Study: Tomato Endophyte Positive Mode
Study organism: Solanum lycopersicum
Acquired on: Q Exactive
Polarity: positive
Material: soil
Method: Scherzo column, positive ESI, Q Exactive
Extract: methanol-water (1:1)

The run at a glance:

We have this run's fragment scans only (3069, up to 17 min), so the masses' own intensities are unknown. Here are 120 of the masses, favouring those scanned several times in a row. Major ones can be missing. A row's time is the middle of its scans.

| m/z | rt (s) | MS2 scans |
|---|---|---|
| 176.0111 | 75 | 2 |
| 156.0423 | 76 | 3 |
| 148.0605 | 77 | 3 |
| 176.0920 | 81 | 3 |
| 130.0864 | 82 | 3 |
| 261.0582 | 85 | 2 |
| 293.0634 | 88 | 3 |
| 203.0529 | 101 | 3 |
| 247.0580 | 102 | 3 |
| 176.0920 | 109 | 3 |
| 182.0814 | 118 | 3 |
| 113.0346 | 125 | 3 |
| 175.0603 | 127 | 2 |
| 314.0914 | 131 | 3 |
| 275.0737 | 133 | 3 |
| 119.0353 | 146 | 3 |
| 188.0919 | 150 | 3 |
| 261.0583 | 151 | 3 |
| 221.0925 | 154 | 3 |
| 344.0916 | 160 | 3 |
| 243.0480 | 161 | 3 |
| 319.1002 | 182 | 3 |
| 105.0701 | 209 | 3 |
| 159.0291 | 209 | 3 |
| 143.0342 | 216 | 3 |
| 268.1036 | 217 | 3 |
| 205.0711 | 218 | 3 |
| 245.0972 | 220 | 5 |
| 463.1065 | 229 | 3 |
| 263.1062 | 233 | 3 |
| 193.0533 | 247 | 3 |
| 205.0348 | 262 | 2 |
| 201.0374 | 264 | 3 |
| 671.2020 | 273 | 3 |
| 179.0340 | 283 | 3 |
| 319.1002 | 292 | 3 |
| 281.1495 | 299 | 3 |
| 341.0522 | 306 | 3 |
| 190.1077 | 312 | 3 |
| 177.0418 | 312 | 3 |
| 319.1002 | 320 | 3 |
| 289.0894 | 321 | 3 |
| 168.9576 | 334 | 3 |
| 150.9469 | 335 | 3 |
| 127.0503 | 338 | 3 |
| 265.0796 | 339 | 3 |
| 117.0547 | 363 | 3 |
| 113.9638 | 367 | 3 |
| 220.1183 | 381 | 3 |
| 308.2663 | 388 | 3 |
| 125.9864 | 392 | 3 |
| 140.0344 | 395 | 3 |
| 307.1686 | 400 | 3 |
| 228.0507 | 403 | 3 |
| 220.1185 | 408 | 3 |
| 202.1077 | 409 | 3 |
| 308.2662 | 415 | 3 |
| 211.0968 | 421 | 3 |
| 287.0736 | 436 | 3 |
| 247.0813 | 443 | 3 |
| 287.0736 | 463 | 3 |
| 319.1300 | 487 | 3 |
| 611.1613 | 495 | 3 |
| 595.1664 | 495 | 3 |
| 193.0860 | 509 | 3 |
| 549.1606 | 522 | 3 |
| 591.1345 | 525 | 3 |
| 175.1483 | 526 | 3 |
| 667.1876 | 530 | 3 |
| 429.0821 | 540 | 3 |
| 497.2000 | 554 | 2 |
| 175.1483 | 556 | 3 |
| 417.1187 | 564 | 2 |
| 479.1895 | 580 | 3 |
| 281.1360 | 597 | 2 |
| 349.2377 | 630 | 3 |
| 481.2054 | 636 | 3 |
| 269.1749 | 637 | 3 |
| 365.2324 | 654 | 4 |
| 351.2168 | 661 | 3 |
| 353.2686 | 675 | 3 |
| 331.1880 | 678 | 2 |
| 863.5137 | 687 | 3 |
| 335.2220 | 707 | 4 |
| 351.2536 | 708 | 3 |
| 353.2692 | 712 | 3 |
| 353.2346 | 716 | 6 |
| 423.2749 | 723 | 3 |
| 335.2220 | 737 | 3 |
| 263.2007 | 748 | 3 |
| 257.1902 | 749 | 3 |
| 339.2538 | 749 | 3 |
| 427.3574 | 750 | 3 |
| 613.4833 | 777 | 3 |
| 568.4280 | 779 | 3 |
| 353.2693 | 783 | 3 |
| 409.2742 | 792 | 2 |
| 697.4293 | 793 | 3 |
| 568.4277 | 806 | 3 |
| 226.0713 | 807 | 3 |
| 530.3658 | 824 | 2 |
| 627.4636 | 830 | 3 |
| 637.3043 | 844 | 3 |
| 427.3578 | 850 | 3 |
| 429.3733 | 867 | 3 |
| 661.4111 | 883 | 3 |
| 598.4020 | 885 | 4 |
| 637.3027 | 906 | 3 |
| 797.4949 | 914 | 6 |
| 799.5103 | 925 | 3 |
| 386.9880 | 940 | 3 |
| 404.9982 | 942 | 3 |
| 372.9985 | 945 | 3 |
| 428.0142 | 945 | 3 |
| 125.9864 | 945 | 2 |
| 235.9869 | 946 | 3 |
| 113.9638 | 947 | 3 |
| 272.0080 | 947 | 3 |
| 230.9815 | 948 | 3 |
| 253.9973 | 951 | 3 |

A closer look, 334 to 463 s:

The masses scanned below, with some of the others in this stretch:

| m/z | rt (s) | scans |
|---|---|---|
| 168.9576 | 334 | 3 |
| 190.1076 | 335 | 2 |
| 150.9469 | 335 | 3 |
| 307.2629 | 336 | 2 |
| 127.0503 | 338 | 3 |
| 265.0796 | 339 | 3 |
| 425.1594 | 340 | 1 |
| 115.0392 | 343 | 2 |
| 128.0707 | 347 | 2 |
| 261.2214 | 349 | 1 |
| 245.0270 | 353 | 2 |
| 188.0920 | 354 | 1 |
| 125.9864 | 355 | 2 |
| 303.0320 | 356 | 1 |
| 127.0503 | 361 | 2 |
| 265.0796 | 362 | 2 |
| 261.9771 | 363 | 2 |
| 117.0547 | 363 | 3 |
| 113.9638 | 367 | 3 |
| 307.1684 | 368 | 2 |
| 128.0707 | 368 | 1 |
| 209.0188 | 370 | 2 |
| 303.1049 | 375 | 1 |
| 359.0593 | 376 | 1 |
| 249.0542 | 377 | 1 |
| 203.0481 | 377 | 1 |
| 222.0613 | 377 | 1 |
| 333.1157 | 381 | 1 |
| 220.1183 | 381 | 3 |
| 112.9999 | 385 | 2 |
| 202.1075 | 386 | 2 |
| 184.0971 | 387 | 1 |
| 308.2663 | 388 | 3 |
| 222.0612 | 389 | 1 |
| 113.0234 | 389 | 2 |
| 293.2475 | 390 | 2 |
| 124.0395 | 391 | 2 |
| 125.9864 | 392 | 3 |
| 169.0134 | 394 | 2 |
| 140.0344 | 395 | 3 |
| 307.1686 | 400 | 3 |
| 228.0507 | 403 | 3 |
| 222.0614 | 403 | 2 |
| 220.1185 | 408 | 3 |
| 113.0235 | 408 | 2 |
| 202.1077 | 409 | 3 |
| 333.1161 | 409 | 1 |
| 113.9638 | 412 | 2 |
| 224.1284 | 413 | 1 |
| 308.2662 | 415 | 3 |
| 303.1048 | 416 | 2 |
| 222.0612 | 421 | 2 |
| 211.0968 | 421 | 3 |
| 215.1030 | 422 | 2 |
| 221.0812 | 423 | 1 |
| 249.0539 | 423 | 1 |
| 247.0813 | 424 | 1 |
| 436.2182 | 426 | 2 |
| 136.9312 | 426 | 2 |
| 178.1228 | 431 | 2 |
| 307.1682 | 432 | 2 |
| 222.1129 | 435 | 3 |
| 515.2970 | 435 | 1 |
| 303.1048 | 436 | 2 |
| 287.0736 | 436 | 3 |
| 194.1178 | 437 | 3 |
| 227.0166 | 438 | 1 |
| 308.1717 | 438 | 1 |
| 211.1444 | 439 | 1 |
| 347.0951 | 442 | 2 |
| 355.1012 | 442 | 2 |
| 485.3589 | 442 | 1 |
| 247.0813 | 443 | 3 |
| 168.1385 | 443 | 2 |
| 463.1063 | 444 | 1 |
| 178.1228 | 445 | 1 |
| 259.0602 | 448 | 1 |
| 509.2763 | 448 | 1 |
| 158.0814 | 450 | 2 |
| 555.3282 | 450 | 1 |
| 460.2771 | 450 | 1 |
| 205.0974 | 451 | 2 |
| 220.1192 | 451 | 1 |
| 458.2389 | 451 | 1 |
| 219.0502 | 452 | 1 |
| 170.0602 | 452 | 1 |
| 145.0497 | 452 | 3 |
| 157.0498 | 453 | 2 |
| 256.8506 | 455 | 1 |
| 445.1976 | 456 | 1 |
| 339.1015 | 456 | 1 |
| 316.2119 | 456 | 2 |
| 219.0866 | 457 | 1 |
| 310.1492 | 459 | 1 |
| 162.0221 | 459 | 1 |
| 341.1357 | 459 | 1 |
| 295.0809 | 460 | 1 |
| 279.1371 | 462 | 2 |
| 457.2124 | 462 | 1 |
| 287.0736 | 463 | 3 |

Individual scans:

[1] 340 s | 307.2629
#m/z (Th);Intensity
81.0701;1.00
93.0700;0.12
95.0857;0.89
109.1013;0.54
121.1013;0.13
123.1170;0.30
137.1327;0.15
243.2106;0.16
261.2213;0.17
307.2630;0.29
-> C20H34O2, seen as [M+H]+: FA 18:3 ethyl ester. The chain is known only by its carbons and double bonds.
Peaks:
307.2630 = C20H35O2+ precursor
261.2213 = C18H29O+ (C2H6O lost)
243.2106 = C18H27+
137.1327 = C10H17+
123.1170 = C9H15+
121.1013 = C9H13+
109.1013 = C8H13+
95.0857 = C7H11+
93.0700 = C7H9+
81.0701 = C6H9+

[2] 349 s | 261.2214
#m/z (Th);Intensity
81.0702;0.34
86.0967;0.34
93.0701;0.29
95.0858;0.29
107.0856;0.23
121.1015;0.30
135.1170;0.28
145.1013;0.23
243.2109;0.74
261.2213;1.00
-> Precursor loses H2O to 243.2109. Fragments with one fitting formula: 145.1013 C11H13+, 135.1170 C10H15+, 121.1015 C9H13+, 107.0856 C8H11+, 95.0858 C7H11+, 93.0701 C7H9+, 81.0702 C6H9+.

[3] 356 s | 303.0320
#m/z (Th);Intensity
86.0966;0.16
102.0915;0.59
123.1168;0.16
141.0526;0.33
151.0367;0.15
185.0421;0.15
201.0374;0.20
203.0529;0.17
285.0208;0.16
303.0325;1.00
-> Precursor loses H2O to 285.0208. Fragments with one fitting formula: 102.0915 C5H12NO+, 86.0966 C5H12N+. Often a marker: 86.0966 (leucine or isoleucine immonium); isomers are possible.

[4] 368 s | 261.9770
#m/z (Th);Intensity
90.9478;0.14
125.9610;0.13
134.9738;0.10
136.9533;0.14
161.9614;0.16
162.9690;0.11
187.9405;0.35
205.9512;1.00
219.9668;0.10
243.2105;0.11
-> Reads as inorganic or metal-containing ion. Estimated probability 0.80.

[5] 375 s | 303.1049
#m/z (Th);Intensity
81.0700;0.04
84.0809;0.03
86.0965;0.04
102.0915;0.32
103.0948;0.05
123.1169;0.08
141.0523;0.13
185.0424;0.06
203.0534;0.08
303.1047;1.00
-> Precursor loses C6H10O5 to 141.0523. Fragments with one fitting formula: 123.1169 C9H15+, 102.0915 C5H12NO+, 86.0965 C5H12N+, 84.0809 C5H10N+, 81.0700 C6H9+.

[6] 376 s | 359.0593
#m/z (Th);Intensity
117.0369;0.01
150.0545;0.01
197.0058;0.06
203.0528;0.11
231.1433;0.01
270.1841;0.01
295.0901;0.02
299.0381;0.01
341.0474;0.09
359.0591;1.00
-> Tentative composition C12H16NaO11+. Estimated probability 0.79.
Peaks:
359.0591 = C12H16NaO11+ precursor
341.0474 = C12H14NaO10+ (H2O lost)
299.0381 = C10H12NaO9+ (C2H4O2 lost)
203.0528 = C6H12NaO6+
197.0058 = C6H6NaO6+

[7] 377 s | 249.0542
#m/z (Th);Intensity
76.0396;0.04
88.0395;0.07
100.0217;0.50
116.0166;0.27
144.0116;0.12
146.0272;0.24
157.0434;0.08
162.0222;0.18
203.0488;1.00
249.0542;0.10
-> Ion C8H13N2O5S+, likely [M+H]+ of C8H12N2O5S; structure open. Estimated probability 0.99.
Peaks:
249.0542 = C8H13N2O5S+ precursor
203.0488 = C7H11N2O3S+ (CH2O2 lost)
162.0222 = C5H8NO3S+ (C3H5NO2 lost)
157.0434 = C6H9N2OS+ (C2H4O4 lost)
146.0272 = C5H8NO2S+
144.0116 = C5H6NO2S+
116.0166 = C4H6NOS+
100.0217 = C4H6NS+
88.0395 = C3H6NO2+
76.0396 = C2H6NO2+
Possible structures for C8H12N2O5S [M+H]+ (probability):
0.17 CC1(C(=O)O)NC(C(=O)NCC(=O)O)CS1 (in silico)
0.03 O=C(O)CNC(=O)C1CSCC(C(=O)O)N1 (in silico)
0.80 not listed

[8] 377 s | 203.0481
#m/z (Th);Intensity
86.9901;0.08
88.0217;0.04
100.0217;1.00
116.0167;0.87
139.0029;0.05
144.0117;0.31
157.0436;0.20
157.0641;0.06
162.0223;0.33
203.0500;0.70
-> The ion is C7H11N2O3S+. Estimated probability 0.99.
Peaks:
203.0500 = C7H11N2O3S+ precursor
162.0223 = C5H8NO3S+ (C2H3N lost)
157.0436 = C6H9N2OS+ (CH2O2 lost)
144.0117 = C5H6NO2S+ (C2H5NO lost)
116.0167 = C4H6NOS+ (C3H5NO2 lost)
100.0217 = C4H6NS+
88.0217 = C3H6NS+
86.9901 = C3H3OS+

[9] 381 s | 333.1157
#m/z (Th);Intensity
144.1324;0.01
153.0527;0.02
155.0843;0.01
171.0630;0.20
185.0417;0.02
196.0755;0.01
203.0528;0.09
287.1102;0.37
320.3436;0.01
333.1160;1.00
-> Ion C12H22NaO9+, likely [M+Na]+ of C12H22O9; structure open. Estimated probability 0.96.
Peaks:
333.1160 = C12H22NaO9+ precursor
287.1102 = C11H20NaO7+ (CH2O2 lost)
203.0528 = C6H12NaO6+
185.0417 = C6H10NaO5+
171.0630 = C6H12NaO4+
153.0527 = C6H10NaO3+

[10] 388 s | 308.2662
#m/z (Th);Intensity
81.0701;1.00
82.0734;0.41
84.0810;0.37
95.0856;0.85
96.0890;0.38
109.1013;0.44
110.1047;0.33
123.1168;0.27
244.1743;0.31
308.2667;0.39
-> Fragments with one fitting formula: 95.0856 C7H11+, 84.0810 C5H10N+, 81.0701 C6H9+. Often a marker: 84.0810 (lysine or pipecolate immonium); isomers are possible.

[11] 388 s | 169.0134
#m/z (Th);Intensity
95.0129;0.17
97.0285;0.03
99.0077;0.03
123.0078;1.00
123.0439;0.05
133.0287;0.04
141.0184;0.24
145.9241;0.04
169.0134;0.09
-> Ion C7H5O5+, likely [M+H]+ of C7H4O5; structure open. Estimated probability 0.92.
Peaks:
169.0134 = C7H5O5+ precursor
141.0184 = C6H5O4+ (CO lost)
95.0129 = C5H3O2+ (C2H2O3 lost)
Possible structures for C7H4O5 [M+H]+ (probability):
0.13 3-(2,5-dioxofuran-3-yl)prop-2-enoic acid, O=C(O)C=CC1=CC(=O)OC1=O
0.07 6-hydroxy-3,4-dioxocyclohexa-1,5-diene-1-carboxylic acid, O=C(O)C1=CC(=O)C(=O)C=C1O
0.05 O=Cc1cc(C(=O)O)oc(=O)c1 (in silico)
0.04 6-formyl-4-oxopyran-2-carboxylic acid, O=Cc1cc(=O)cc(C(=O)O)o1
0.03 O=Cc1ccc(C(=O)O)oc1=O (in silico)
0.68 not listed

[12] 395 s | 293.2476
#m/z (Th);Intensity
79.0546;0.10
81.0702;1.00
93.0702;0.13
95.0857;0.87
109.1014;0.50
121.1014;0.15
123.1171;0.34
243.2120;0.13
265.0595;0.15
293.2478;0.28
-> A weak lead: FA 18:3 methyl ester, C19H32O2, [M+H]+. Estimated probability 0.57.
Peaks:
293.2478 = C19H33O2+ precursor
243.2120 = C18H27+
123.1171 = C9H15+
121.1014 = C9H13+
109.1014 = C8H13+
95.0857 = C7H11+
93.0702 = C7H9+
81.0702 = C6H9+
79.0546 = C6H7+

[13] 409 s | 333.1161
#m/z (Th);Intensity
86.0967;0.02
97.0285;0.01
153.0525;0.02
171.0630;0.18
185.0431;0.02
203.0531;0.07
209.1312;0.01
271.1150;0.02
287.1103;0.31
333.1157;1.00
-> Ion C12H22NaO9+, likely [M+Na]+ of C12H22O9; structure open. Estimated probability 0.97.
Peaks:
333.1157 = C12H22NaO9+ precursor
287.1103 = C11H20NaO7+ (CH2O2 lost)
271.1150 = C11H20NaO6+ (CH2O3 lost)
203.0531 = C6H12NaO6+
185.0431 = C6H10NaO5+
171.0630 = C6H12NaO4+
153.0525 = C6H10NaO3+
97.0285 = C5H5O2+

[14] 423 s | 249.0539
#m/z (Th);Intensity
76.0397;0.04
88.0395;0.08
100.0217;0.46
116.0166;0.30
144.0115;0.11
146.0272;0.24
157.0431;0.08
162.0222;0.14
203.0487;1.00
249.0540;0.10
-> Ion C8H13N2O5S+, likely [M+H]+ of C8H12N2O5S; structure open. Estimated probability 0.99. Class: Carboxylic acids and derivatives.
Peaks:
249.0540 = C8H13N2O5S+ precursor
203.0487 = C7H11N2O3S+ (CH2O2 lost)
162.0222 = C5H8NO3S+ (C3H5NO2 lost)
157.0431 = C6H9N2OS+ (C2H4O4 lost)
146.0272 = C5H8NO2S+
144.0115 = C5H6NO2S+
116.0166 = C4H6NOS+
100.0217 = C4H6NS+
88.0395 = C3H6NO2+
76.0397 = C2H6NO2+
Possible structures for C8H12N2O5S [M+H]+ (probability):
0.17 CC1(C(=O)O)NC(C(=O)NCC(=O)O)CS1 (in silico)
0.03 O=C(O)CNC(=O)C1CSCC(C(=O)O)N1 (in silico)
0.80 not listed

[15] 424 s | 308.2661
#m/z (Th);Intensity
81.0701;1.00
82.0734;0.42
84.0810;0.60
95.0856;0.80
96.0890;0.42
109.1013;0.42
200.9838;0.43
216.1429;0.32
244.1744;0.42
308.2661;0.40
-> Fragments with one fitting formula: 95.0856 C7H11+, 84.0810 C5H10N+, 81.0701 C6H9+. Often a marker: 84.0810 (lysine or pipecolate immonium); isomers are possible.

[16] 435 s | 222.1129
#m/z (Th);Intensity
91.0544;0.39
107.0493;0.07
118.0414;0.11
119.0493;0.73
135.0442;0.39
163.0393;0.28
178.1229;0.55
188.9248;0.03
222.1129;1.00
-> The ion is C12H16NO3+. Estimated probability 1.00.
Peaks:
222.1129 = C12H16NO3+ precursor
178.1229 = C11H16NO+ (CO2 lost)
163.0393 = C9H7O3+ (C3H9N lost)
135.0442 = C8H7O2+ (C4H9NO lost)
119.0493 = C8H7O+
118.0414 = C8H6O+•
107.0493 = C7H7O+
91.0544 = C7H7+

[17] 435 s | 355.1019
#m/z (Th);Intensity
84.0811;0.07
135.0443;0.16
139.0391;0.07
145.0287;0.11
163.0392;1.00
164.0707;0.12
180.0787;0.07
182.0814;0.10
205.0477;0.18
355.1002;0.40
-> [M+H]+ of C16H18O9. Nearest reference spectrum Chlorogenic Acid, O=C(C=Cc1ccc(O)c(O)c1)OC1CC(O)(C(=O)O)CC(O)C1O; the fit is partial, so an isomer is as likely. The spectrum does not separate it from Cryptochlorogenic acid (O=C(C=Cc1ccc(O)c(O)c1)OC1C(O)CC(O)(C(=O)O)CC1O).
Peaks:
355.1002 = C16H19O9+ precursor
163.0392 = C9H7O3+
145.0287 = C9H5O2+
135.0443 = C8H7O2+

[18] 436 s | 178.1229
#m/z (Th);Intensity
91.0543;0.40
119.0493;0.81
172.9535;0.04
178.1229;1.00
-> The ion is C11H16NO+. Estimated probability 1.00.
Peaks:
178.1229 = C11H16NO+ precursor
119.0493 = C8H7O+ (C3H9N lost)
91.0543 = C7H7+ (C4H9NO lost)
Possible structures for C11H16NO [M]+ (probability):
0.25 (2-formylphenyl)methyl-trimethylazanium, C[N+](C)(C)Cc1ccccc1C=O
0.06 [(E)-2-(4-hydroxyphenyl)ethenyl]-trimethylazanium, C[N+](C)(C)C=Cc1ccc(O)cc1
0.05 trimethyl(phenacyl)azanium, C[N+](C)(C)CC(=O)c1ccccc1
0.04 trimethyl-(4-methylbenzoyl)azanium, Cc1ccc(C(=O)[N+](C)(C)C)cc1
0.60 not listed

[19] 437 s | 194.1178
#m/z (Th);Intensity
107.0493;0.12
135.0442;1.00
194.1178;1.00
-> The ion is C11H16NO2+. Estimated probability 0.99.
Peaks:
194.1178 = C11H16NO2+ precursor
135.0442 = C8H7O2+ (C3H9N lost)
107.0493 = C7H7O+ (C4H9NO lost)

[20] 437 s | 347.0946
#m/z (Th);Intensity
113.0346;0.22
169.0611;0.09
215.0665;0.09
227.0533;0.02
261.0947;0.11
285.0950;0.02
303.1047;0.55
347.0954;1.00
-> Ion C12H20NaO10+, likely [M+Na]+ of C12H20O10; structure open. Estimated probability 0.98.
Peaks:
347.0954 = C12H20NaO10+ precursor
303.1047 = C11H20NaO8+ (CO2 lost)
285.0950 = C11H18NaO7+ (CH2O3 lost)
261.0947 = C9H18NaO7+ (C3H2O3 lost)

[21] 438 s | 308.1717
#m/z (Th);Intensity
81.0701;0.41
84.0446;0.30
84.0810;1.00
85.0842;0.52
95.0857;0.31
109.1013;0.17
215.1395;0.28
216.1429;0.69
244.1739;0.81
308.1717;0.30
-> Tentative composition C13H26NO7+. This spectrum alone may not be enough to confirm it.

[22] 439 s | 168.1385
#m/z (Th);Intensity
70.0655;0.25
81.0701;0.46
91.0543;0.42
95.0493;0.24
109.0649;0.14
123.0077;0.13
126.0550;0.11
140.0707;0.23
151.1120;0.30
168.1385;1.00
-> The ion is C10H18NO+. Estimated probability 1.00.
Peaks:
168.1385 = C10H18NO+ precursor
151.1120 = C10H15O+ (NH3 lost)
109.0649 = C7H9O+ (C3H9N lost)
95.0493 = C6H7O+ (C4H11N lost)
91.0543 = C7H7+
81.0701 = C6H9+ (C4H9NO lost)
70.0655 = C4H8N+ (C6H10O lost)

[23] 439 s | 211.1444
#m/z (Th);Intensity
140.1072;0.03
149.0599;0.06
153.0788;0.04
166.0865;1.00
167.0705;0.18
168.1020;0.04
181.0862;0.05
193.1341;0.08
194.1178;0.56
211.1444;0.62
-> Ion C11H19N2O2+, likely [M+H]+ of C11H18N2O2; structure open. Estimated probability 0.72.
Peaks:
211.1444 = C11H19N2O2+ precursor
194.1178 = C11H16NO2+ (NH3 lost)
193.1341 = C11H17N2O+ (H2O lost)
166.0865 = C9H12NO2+ (C2H7N lost)

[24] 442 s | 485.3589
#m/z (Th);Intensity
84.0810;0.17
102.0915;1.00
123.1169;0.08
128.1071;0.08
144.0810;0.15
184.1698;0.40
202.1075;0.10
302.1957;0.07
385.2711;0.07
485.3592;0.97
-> Ion C26H49N2O6+, likely [M+H]+ of C26H48N2O6; structure open. Estimated probability 0.95.
Peaks:
485.3592 = C26H49N2O6+ precursor
385.2711 = C20H37N2O5+
302.1957 = C15H28NO5+
202.1075 = C9H16NO4+
184.1698 = C11H22NO+
144.0810 = C10H10N+
128.1071 = C7H14NO+
123.1169 = C9H15+
102.0915 = C5H12NO+
84.0810 = C5H10N+
Possible structures for C26H48N2O6 [M+H]+ (probability):
0.49 CC1(C)CC(OC(=O)CCC(=O)OC2CC(C)(C)N(CCO)C(C)(C)C2)CC(C)(C)N1CCO
0.05 CCON1C(C)(C)CC(OC(=O)CCC(=O)OC2CC(C)(C)N(OCC)C(C)(C)C2)CC1(C)C
0.46 not listed

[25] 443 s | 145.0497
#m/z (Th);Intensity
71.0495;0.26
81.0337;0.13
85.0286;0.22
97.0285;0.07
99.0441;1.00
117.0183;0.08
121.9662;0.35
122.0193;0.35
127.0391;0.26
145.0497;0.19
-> The ion is C6H9O4+. Estimated probability 1.00.
Peaks:
145.0497 = C6H9O4+ precursor
127.0391 = C6H7O3+ (H2O lost)
117.0183 = C4H5O4+ (C2H4 lost)
99.0441 = C5H7O2+ (CH2O2 lost)
97.0285 = C5H5O2+ (CH4O2 lost)
85.0286 = C4H5O2+ (C2H4O2 lost)
81.0337 = C5H5O+ (CH2O2 + H2O lost)
71.0495 = C4H7O+ (C2H2O3 lost)

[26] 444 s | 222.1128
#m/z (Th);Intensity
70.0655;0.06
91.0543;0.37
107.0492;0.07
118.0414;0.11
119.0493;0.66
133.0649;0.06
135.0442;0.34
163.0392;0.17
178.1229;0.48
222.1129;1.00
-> The ion is C12H16NO3+. Estimated probability 1.00.
Peaks:
222.1129 = C12H16NO3+ precursor
178.1229 = C11H16NO+ (CO2 lost)
163.0392 = C9H7O3+ (C3H9N lost)
135.0442 = C8H7O2+ (C4H9NO lost)
133.0649 = C9H9O+ (C3H7NO2 lost)
119.0493 = C8H7O+
118.0414 = C8H6O+•
107.0492 = C7H7O+
91.0543 = C7H7+
70.0655 = C4H8N+

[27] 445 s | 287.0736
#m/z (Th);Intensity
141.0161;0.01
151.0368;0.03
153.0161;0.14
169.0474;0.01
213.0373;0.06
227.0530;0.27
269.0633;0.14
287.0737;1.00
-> Ion C10H16NaO8+, likely [M+Na]+ of C10H16O8; structure open. Estimated probability 0.99.
Peaks:
287.0737 = C10H16NaO8+ precursor
269.0633 = C10H14NaO7+ (H2O lost)
227.0530 = C8H12NaO6+ (C2H4O2 lost)
213.0373 = C7H10NaO6+ (C3H6O2 lost)
169.0474 = C6H10NaO4+
153.0161 = C5H6NaO4+
151.0368 = C6H8NaO3+
141.0161 = C4H6NaO4+

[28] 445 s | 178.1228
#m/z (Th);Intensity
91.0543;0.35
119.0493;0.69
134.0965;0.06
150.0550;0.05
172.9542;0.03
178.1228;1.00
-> The ion is C11H16NO+. Estimated probability 1.00.
Peaks:
178.1228 = C11H16NO+ precursor
134.0965 = C9H12N+ (C2H4O lost)
119.0493 = C8H7O+ (C3H9N lost)
91.0543 = C7H7+ (C4H9NO lost)
Possible structures for C11H16NO [M]+ (probability):
0.12 [(E)-2-(4-hydroxyphenyl)ethenyl]-trimethylazanium, C[N+](C)(C)C=Cc1ccc(O)cc1
0.10 trimethyl(phenacyl)azanium, C[N+](C)(C)CC(=O)c1ccccc1
0.06 trimethyl-(4-methylbenzoyl)azanium, Cc1ccc(C(=O)[N+](C)(C)C)cc1
0.05 (2-formylphenyl)methyl-trimethylazanium, C[N+](C)(C)Cc1ccccc1C=O
0.67 not listed

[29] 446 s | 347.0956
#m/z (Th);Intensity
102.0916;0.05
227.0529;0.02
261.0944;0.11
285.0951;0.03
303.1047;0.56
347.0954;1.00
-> Ion C12H20NaO10+, likely [M+Na]+ of C12H20O10; structure open. Estimated probability 0.92.
Peaks:
347.0954 = C12H20NaO10+ precursor
303.1047 = C11H20NaO8+ (CO2 lost)
285.0951 = C11H18NaO7+ (CH2O3 lost)
261.0944 = C9H18NaO7+ (C3H2O3 lost)

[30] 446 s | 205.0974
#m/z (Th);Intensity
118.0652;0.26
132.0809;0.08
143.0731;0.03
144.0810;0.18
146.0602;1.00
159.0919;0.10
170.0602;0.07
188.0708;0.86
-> Putatively Tryptophan (C11H12N2O2, [M+H]+): C(c1c[nH]c2ccccc12)C(N)C(=O)O The isomer O=C(O)CNCc1c[nH]c2ccccc12 fits about as well.
Peaks:
188.0708 = C11H10NO2+ (NH3 lost)
170.0602 = C11H8NO+ (H2O + NH3 lost)
159.0919 = C10H11N2+ (CH2O2 lost)
146.0602 = C9H8NO+ (C2H5NO lost)
144.0810 = C10H10N+ (CH3NO2 lost)
132.0809 = C9H10N+ (C2H3NO2 lost)
118.0652 = C8H8N+ (C3H5NO2 lost)

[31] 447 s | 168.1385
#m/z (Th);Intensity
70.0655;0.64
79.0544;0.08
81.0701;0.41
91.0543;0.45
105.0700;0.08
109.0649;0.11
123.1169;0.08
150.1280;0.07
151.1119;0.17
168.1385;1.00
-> The ion is C10H18NO+. Estimated probability 1.00.
Peaks:
168.1385 = C10H18NO+ precursor
151.1119 = C10H15O+ (NH3 lost)
150.1280 = C10H16N+ (H2O lost)
123.1169 = C9H15+ (CH3NO lost)
109.0649 = C7H9O+ (C3H9N lost)
105.0700 = C8H9+
91.0543 = C7H7+
81.0701 = C6H9+ (C4H9NO lost)
79.0544 = C6H7+ (C4H11NO lost)
70.0655 = C4H8N+ (C6H10O lost)

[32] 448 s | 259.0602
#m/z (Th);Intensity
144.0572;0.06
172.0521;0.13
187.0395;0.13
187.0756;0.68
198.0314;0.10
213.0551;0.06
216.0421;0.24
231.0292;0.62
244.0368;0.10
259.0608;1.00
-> The ion is C14H11O5+. Estimated probability 0.99.
Peaks:
259.0608 = C14H11O5+ precursor
244.0368 = C13H8O5+•
231.0292 = C12H7O5+ (C2H4 lost)
216.0421 = C12H8O4+•
213.0551 = C13H9O3+ (CH2O2 lost)
187.0756 = C12H11O2+ (C2O3 lost)
187.0395 = C11H7O3+ (C3H4O2 lost)
172.0521 = C11H8O2+•

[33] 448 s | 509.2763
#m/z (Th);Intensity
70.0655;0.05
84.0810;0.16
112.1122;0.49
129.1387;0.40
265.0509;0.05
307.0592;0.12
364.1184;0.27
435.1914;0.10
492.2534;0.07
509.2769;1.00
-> Ion C28H37N4O5+, likely [M+H]+ of C28H36N4O5; structure open. Estimated probability 0.97.
Peaks:
509.2769 = C28H37N4O5+ precursor
435.1914 = C25H27N2O5+ (C3H10N2 lost)
364.1184 = C21H18NO5+
129.1387 = C7H17N2+
112.1122 = C7H14N+
84.0810 = C5H10N+
70.0655 = C4H8N+

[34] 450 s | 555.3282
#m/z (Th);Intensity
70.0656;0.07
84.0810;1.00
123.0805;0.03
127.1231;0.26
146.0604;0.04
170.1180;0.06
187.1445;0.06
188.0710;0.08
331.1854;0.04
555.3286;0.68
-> Candidate ion formulas, none certain: C28H47N2O9+ 0.78. If right, neutral C28H46N2O9, [M+H]+. Assuming C28H47N2O9+: fragments: 188.0710 C11H10NO2+, 187.1445 C9H19N2O2+, 170.1180 C9H16NO2+, 127.1231 C7H15N2+, 84.0810 C5H10N+, 70.0656 C4H8N+.

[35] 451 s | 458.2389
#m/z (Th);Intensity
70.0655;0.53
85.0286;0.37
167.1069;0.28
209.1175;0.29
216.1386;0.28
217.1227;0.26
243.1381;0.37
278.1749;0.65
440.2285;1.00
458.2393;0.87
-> The ion is C22H36NO9+. Estimated probability 0.94.
Peaks:
458.2393 = C22H36NO9+ precursor
440.2285 = C22H34NO8+ (H2O lost)
278.1749 = C16H24NO3+
243.1381 = C16H19O2+
217.1227 = C14H17O2+
216.1386 = C14H18NO+
209.1175 = C12H17O3+
167.1069 = C10H15O2+
85.0286 = C4H5O2+
70.0655 = C4H8N+

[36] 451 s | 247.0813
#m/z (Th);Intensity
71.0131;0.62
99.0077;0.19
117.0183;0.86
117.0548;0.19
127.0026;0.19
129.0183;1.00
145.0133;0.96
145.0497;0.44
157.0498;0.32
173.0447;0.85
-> The ion is C10H15O7+. Estimated probability 0.98.
Peaks:
173.0447 = C7H9O5+ (C3H6O2 lost)
157.0498 = C7H9O4+ (C3H6O3 lost)
145.0497 = C6H9O4+
145.0133 = C5H5O5+
129.0183 = C5H5O4+
127.0026 = C5H3O4+
117.0548 = C5H9O3+
117.0183 = C4H5O4+
99.0077 = C4H3O3+
71.0131 = C3H3O2+

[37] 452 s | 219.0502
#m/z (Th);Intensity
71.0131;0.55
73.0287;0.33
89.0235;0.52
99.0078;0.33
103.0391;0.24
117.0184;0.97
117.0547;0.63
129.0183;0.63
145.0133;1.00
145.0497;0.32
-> The ion is C8H11O7+. Estimated probability 0.93.
Peaks:
145.0497 = C6H9O4+ (C2H2O3 lost)
145.0133 = C5H5O5+ (C3H6O2 lost)
129.0183 = C5H5O4+ (C3H6O3 lost)
117.0547 = C5H9O3+
117.0184 = C4H5O4+
103.0391 = C4H7O3+
99.0078 = C4H3O3+
89.0235 = C3H5O3+
73.0287 = C3H5O2+
71.0131 = C3H3O2+

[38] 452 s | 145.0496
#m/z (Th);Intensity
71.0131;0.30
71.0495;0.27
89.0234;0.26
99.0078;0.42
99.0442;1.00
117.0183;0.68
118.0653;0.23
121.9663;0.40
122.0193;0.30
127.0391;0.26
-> The ion is C6H9O4+. Estimated probability 0.99.
Peaks:
127.0391 = C6H7O3+ (H2O lost)
117.0183 = C4H5O4+ (C2H4 lost)
99.0442 = C5H7O2+ (CH2O2 lost)
99.0078 = C4H3O3+ (C2H6O lost)
89.0234 = C3H5O3+ (C3H4O lost)
71.0495 = C4H7O+ (C2H2O3 lost)
71.0131 = C3H3O2+ (C3H6O2 lost)

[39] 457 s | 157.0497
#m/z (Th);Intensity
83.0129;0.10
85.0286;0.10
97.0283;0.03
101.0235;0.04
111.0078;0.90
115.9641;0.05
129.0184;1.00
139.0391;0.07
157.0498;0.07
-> The ion is C7H9O4+. Estimated probability 1.00.
Peaks:
157.0498 = C7H9O4+ precursor
139.0391 = C7H7O3+ (H2O lost)
129.0184 = C5H5O4+ (C2H4 lost)
111.0078 = C5H3O3+ (C2H6O lost)
85.0286 = C4H5O2+ (C3H4O2 lost)
83.0129 = C4H3O2+ (C3H6O2 lost)

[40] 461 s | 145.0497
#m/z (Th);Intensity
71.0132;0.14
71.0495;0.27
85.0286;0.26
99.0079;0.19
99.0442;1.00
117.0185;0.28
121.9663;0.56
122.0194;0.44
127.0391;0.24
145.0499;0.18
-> The ion is C6H9O4+. Estimated probability 1.00.
Peaks:
145.0499 = C6H9O4+ precursor
127.0391 = C6H7O3+ (H2O lost)
117.0185 = C4H5O4+ (C2H4 lost)
99.0442 = C5H7O2+ (CH2O2 lost)
99.0079 = C4H3O3+ (C2H6O lost)
85.0286 = C4H5O2+ (C2H4O2 lost)
71.0495 = C4H7O+ (C2H2O3 lost)
71.0132 = C3H3O2+ (C3H6O2 lost)

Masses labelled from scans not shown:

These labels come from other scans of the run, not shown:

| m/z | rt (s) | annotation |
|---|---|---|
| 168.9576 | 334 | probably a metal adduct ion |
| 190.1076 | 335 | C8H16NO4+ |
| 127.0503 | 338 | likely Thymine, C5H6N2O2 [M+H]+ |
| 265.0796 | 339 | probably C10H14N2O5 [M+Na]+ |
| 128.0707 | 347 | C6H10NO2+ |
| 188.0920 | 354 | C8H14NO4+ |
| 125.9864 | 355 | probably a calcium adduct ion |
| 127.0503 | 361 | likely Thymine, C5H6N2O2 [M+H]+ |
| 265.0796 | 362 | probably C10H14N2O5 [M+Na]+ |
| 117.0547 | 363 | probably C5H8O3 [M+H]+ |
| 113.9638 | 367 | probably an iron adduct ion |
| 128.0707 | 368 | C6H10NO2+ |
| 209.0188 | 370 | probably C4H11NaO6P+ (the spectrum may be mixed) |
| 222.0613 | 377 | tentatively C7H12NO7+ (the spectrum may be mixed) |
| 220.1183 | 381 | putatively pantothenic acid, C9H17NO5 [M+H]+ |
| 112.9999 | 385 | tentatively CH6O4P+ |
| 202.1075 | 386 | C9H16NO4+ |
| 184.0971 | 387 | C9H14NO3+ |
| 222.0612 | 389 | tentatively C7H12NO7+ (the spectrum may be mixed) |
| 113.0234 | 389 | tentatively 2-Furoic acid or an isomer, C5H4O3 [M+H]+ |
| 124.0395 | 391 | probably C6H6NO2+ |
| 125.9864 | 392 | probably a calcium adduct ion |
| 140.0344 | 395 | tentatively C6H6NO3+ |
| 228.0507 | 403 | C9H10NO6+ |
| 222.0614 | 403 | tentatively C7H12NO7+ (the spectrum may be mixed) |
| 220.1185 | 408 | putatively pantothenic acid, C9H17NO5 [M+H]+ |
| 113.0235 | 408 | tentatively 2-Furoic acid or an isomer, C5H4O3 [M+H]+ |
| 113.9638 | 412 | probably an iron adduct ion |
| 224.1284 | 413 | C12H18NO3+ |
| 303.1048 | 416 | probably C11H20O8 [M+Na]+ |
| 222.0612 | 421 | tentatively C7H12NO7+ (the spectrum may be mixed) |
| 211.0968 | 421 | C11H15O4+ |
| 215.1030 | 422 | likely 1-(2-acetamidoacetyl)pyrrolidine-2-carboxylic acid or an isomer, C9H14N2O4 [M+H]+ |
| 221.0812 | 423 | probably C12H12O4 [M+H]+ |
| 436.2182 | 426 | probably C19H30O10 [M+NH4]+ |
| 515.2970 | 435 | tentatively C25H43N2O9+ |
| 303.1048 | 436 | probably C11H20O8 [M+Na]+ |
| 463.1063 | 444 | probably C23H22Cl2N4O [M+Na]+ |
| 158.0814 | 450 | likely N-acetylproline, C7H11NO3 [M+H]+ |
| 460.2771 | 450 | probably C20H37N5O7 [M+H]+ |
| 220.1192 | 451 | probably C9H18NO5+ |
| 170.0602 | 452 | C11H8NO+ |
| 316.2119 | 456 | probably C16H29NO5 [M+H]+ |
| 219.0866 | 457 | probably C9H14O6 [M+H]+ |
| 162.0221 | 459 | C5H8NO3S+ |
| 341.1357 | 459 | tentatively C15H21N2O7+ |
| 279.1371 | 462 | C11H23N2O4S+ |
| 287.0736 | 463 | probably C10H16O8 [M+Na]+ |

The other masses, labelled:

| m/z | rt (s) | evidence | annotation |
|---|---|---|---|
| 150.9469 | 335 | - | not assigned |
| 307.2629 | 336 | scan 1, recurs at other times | putatively FA 18:3 ethyl ester, C20H34O2 [M+H]+ (perhaps background, or a peak's tail) |
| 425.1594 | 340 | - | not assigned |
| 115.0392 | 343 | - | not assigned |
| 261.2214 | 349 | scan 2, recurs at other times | not assigned (perhaps background, or a peak's tail) |
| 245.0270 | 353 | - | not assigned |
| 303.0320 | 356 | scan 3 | not assigned |
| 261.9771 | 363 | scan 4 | probably an inorganic or metal-containing ion |
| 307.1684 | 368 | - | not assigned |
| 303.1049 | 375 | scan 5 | not assigned |
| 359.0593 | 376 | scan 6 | tentatively C12H16NaO11+ |
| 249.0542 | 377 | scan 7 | probably C8H12N2O5S [M+H]+ |
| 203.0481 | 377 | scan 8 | C7H11N2O3S+ |
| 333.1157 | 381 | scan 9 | probably C12H22O9 [M+Na]+ |
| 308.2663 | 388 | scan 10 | not assigned |
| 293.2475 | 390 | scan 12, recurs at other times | tentatively FA 18:3 methyl ester, C19H32O2 [M+H]+ (perhaps background, or a peak's tail) |
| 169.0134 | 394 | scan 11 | probably C7H4O5 [M+H]+ |
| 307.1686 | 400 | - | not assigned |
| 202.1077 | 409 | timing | probably [M+H-H2O]+ of the molecule that gives 220.1185 (putatively pantothenic acid) |
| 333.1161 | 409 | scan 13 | probably C12H22O9 [M+Na]+ |
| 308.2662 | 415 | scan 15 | not assigned |
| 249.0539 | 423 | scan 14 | probably C8H12N2O5S [M+H]+ |
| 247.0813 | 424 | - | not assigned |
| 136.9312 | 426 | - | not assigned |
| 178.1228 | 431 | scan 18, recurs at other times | C11H16NO+ (perhaps background, or a peak's tail) |
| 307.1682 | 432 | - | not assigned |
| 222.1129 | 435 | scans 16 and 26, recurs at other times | C12H16NO3+ (perhaps background, or a peak's tail) |
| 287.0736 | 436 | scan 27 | probably C10H16O8 [M+Na]+ |
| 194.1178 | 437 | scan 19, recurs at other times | C11H16NO2+ (perhaps background, or a peak's tail) |
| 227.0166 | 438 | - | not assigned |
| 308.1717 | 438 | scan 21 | tentatively C13H26NO7+ |
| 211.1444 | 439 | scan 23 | probably C11H18N2O2 [M+H]+ |
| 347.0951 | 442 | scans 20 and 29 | probably C12H20O10 [M+Na]+ |
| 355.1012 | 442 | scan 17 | tentatively Chlorogenic Acid or an isomer, C16H18O9 [M+H]+ |
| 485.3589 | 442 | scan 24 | probably C26H48N2O6 [M+H]+ |
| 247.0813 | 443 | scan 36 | C10H15O7+ |
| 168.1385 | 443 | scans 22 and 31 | C10H18NO+ |
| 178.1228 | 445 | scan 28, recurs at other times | C11H16NO+ (perhaps background, or a peak's tail) |
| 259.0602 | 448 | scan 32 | C14H11O5+ |
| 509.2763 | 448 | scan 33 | probably C28H36N4O5 [M+H]+ |
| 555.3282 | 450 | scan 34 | not assigned |
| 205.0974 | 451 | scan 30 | putatively Tryptophan or an isomer, C11H12N2O2 [M+H]+ |
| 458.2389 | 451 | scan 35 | C22H36NO9+ |
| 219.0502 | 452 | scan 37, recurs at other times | C8H11O7+ (perhaps background, or a peak's tail) |
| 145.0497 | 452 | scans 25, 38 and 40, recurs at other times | C6H9O4+ (perhaps background, or a peak's tail) |
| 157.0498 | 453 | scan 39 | C7H9O4+ |
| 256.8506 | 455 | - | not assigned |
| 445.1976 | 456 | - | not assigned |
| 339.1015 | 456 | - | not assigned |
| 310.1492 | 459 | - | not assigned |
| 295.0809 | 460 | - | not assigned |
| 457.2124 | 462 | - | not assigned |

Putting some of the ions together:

- At 408 s, 2 masses probably come from one molecule, putatively pantothenic acid (C9H17NO5): 220.1185 [M+H]+ and 202.1077 [M+H-H2O]+.